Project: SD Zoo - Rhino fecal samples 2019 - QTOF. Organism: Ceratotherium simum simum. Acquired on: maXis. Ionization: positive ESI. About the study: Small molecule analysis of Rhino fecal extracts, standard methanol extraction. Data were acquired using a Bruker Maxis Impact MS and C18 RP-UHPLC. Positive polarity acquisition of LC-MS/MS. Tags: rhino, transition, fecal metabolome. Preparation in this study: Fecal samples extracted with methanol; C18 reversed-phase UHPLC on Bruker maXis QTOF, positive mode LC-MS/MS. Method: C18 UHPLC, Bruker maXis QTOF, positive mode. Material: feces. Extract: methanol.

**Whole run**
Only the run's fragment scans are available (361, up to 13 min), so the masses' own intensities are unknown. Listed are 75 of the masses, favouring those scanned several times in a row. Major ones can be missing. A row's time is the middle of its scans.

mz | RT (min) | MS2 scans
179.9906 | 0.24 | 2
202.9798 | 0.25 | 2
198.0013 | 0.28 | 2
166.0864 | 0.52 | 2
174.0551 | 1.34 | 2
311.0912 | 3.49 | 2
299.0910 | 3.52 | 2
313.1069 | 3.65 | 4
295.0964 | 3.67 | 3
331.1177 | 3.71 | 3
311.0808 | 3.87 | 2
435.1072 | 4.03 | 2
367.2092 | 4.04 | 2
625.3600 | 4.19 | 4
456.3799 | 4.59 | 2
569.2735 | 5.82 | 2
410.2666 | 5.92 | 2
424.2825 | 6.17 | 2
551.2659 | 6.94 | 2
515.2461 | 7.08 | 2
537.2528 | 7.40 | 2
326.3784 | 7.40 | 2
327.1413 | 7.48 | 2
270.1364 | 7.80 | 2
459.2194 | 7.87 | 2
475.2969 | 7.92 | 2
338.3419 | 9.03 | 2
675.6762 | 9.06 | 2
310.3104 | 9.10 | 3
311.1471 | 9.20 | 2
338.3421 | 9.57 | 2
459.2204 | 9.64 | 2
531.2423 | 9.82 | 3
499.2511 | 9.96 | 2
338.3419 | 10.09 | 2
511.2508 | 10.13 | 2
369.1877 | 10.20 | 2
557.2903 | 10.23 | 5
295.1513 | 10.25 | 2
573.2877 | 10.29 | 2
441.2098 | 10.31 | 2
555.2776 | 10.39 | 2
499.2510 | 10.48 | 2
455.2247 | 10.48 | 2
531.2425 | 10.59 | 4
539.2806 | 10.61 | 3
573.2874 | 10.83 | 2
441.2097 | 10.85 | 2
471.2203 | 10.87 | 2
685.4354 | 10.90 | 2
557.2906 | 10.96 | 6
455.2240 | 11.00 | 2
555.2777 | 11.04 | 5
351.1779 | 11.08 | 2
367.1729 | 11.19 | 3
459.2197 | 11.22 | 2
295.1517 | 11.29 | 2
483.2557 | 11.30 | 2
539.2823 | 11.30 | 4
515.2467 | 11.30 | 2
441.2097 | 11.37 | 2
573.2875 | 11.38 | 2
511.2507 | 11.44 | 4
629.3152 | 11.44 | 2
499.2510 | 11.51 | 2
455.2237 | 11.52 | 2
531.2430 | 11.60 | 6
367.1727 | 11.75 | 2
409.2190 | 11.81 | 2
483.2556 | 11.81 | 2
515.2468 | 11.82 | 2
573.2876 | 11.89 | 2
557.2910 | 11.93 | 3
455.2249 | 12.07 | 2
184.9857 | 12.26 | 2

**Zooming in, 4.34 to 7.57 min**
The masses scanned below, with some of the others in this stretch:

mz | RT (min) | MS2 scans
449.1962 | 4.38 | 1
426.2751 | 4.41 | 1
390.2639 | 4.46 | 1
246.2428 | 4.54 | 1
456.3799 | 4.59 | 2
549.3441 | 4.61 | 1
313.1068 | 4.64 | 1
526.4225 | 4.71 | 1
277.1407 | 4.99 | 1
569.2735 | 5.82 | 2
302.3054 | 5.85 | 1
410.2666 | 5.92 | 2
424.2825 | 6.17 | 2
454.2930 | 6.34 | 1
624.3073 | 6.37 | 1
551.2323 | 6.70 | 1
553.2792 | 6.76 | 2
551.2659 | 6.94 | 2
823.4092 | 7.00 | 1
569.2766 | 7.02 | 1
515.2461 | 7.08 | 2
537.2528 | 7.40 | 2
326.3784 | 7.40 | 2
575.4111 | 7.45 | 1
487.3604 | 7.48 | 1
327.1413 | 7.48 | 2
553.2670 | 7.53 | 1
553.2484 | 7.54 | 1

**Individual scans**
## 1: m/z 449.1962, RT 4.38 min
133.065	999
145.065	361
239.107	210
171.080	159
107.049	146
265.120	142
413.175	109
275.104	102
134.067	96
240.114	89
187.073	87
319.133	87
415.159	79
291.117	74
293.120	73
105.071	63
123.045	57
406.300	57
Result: C27H29O6+; most likely C27H28O6 as [M+H]+. No structure assigned. Estimated probability 0.87.
Fragment ions: 105.071: C8H9+; 107.049: C7H7O+; 133.065: C9H9O+; 145.065: C10H9O+; 171.080: C12H11O+; 239.107: C16H15O2+; 293.120: C19H17O3+; 319.133: C21H19O3+; 413.175: C27H25O4+ (loss of 2 H2O)

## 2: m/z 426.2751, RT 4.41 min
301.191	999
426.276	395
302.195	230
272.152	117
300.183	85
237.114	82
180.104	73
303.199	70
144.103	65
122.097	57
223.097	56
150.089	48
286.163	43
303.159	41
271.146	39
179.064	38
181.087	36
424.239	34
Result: Low-mass fragments fit 144.103 C7H14NO2+, 122.097 C8H12N+.

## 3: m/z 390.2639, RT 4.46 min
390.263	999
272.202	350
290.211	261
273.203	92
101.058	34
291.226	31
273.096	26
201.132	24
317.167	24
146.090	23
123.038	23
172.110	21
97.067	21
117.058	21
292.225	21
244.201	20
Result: C23H36NO4+; most likely C23H35NO4 as [M+H]+. No structure assigned. This scan alone may not settle the call. Estimated probability 0.73.
Fragment ions: 272.202: C18H26NO+; 290.211: C18H28NO2+; 292.225: C18H30NO2+ (loss of C5H6O2); 390.263: C23H36NO4+ (precursor)

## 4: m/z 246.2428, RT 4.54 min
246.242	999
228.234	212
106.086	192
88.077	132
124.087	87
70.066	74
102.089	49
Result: Ion formula C14H32NO2+; adduct and structure open. Estimated probability 1.00.

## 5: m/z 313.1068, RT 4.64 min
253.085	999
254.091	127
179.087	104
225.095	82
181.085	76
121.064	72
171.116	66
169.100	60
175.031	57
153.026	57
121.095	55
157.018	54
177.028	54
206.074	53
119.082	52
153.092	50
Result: Best ion formula, uncertain: C18H17O5+. Estimated probability 0.88.
Fragment ions: 169.100: C13H13+; 179.087: C14H11+; 253.085: C16H13O3+ (loss of C2H4O2)

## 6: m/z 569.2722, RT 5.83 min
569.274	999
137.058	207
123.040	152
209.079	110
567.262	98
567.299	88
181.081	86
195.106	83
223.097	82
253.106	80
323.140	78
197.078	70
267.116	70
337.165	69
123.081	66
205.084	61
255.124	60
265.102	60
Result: Best ion formula, uncertain: C30H42NaO9+. Estimated probability 0.55.
Fragment ions: 123.081: C8H11O+; 205.084: C10H14NaO3+; 223.097: C12H15O4+; 265.102: C21H13+; 337.165: C18H25O6+; 569.274: C30H42NaO9+ (precursor)

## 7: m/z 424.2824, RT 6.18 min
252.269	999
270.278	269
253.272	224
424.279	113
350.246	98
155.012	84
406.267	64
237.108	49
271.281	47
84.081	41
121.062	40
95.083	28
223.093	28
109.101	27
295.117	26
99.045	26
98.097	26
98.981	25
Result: C20H43NO6P+; most likely C20H42NO6P as [M+H]+. No structure assigned. Estimated probability 0.87. Likely class: Glycerophospholipids.
Fragment ions: 84.081: C5H10N+; 252.269: C17H34N+; 270.278: C17H36NO+; 350.246: C17H37NO4P+ (loss of C3H6O2); 424.279: C20H43NO6P+ (precursor)

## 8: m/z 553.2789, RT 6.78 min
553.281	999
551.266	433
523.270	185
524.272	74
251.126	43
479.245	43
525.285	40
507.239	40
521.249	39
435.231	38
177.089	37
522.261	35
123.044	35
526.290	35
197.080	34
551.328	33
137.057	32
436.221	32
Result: Best ion formula, uncertain: C30H42NaO8+. This scan alone may not settle the call.

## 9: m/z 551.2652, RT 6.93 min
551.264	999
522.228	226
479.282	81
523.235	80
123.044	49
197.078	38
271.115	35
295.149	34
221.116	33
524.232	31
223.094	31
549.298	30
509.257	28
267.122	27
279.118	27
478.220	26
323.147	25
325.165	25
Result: Best ion formula, uncertain: C33H35N4O4+. Estimated probability 0.72. Likely class: Tetrapyrroles and derivatives. This scan alone may not settle the call.
Fragment ions: 279.118: C22H15+; 295.149: C23H19+; 325.165: C18H21N4O2+; 479.282: C31H35N4O+ (loss of C2O3); 509.257: C31H33N4O3+ (loss of C2H2O); 523.235: C31H31N4O4+ (loss of C2H4); 551.264: C33H35N4O4+ (precursor)
Ranked candidates for C33H34N4O4 [M+H]+: 0.12 CCCC1=C(C)c2cc3nc(cc4[nH]c(cc5[nH]c6c(c1n2)C(=O)OC(=O)c6c5C)C(CC)C4C)C(C(C)=O)=C3C; 0.03 CCC1=C(C)C2=NC1=CC1=NC3=C(C(=O)OC(=O)C3=C1C)C1=NC(=CC3=NC(=C2)C(CC)=C3C)C(C)C1CCCO (in silico); 0.85 not listed

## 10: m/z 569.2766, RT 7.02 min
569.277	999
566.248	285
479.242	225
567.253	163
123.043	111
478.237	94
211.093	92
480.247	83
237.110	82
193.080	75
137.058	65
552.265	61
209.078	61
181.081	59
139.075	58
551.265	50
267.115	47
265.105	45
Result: Best ion formula, uncertain: C33H37N4O5+. This scan alone may not settle the call. Estimated probability 0.69.
Fragment ions: 139.075: C8H11O2+; 551.265: C33H35N4O4+ (loss of H2O); 569.277: C33H37N4O5+ (precursor)

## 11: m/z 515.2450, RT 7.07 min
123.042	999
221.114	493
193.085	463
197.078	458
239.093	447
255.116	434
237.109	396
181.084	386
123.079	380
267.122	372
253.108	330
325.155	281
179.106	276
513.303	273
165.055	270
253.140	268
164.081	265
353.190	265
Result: Best ion formula, uncertain: C23H40NaO11+. This scan alone may not settle the call. Estimated probability 0.71.
Fragment ions: 123.079: C6H12NaO+; 165.055: C9H9O3+; 179.106: C11H15O2+; 221.114: C11H18NaO3+; 239.093: C12H15O5+; 253.108: C13H17O5+; 253.140: C12H22NaO4+

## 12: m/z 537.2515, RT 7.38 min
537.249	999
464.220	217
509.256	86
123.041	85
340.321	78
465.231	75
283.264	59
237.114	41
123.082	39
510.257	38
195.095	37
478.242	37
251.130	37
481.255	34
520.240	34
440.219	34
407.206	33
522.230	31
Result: Best ion formula, uncertain: C32H33N4O4+. This scan alone may not settle the call. Estimated probability 0.72.
Fragment ions: 251.130: C15H15N4+; 407.206: C23H27N4O3+; 440.219: C29H30NO3+ (loss of C3H3N3O); 464.220: C31H30NO3+ (loss of CH3N3O); 465.231: C29H29N4O2+ (loss of C3H4O2); 509.256: C31H33N4O3+ (loss of CO)
Ranked candidates for C32H32N4O4 [M+H]+: 0.07 C=Cc1c(C)c2cc3nc(cc4[nH]c(cc5nc(cc1[nH]2)C(C)=C5CC)c(C)c4C(=O)O)C(CCC(=O)O)=C3C; 0.04 CCC1=C(C)C2=CC3=NC(=CC4=NC(=CC5=NC(=CC1=N2)C(C)=C5)C(C)=C4CCC(=O)O)C(CCC(=O)O)=C3C; 0.89 not listed

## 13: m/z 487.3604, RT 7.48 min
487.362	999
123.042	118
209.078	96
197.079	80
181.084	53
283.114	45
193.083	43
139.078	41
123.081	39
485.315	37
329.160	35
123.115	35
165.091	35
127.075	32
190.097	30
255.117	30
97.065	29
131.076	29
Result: Tentative formulas, best first: C25H52NaO7+ 0.16.

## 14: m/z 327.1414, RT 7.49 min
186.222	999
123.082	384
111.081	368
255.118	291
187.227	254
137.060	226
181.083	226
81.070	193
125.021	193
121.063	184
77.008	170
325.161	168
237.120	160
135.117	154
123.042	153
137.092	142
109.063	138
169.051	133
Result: Best ion formula, uncertain: C14H24NaO7+. This spectrum alone may not be enough to confirm it.

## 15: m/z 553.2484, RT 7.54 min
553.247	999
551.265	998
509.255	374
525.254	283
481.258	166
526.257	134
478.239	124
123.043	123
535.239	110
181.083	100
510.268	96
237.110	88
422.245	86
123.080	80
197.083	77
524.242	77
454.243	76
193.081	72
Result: Best ion formula, uncertain: C32H33N4O5+. This scan alone may not settle the call.

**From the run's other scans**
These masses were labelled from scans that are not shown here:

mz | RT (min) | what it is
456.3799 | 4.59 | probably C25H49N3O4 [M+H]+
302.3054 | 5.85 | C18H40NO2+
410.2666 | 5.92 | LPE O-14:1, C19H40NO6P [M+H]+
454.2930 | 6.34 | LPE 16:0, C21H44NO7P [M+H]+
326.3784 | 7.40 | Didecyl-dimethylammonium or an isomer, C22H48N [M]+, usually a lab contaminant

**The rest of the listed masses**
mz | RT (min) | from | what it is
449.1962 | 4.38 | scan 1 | probably C27H28O6 [M+H]+
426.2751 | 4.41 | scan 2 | unassigned
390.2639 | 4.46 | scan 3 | probably C23H35NO4 [M+H]+
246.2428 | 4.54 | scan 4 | C14H32NO2+
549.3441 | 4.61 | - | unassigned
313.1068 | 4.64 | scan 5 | tentatively C18H17O5+
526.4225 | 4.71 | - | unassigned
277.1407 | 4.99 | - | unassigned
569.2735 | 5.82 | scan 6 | tentatively C30H42NaO9+
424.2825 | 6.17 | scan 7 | probably C20H42NO6P [M+H]+
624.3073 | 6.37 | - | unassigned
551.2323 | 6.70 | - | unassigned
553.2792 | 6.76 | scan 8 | tentatively C30H42NaO8+
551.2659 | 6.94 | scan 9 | tentatively C33H35N4O4+
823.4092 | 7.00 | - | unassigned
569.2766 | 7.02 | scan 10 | tentatively C33H37N4O5+
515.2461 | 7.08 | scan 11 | tentatively C23H40NaO11+
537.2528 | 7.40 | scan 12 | tentatively C32H33N4O4+
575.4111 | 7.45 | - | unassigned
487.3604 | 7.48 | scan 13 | unassigned
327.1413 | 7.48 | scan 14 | tentatively C14H24NaO7+
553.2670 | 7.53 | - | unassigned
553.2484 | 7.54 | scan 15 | tentatively C32H33N4O5+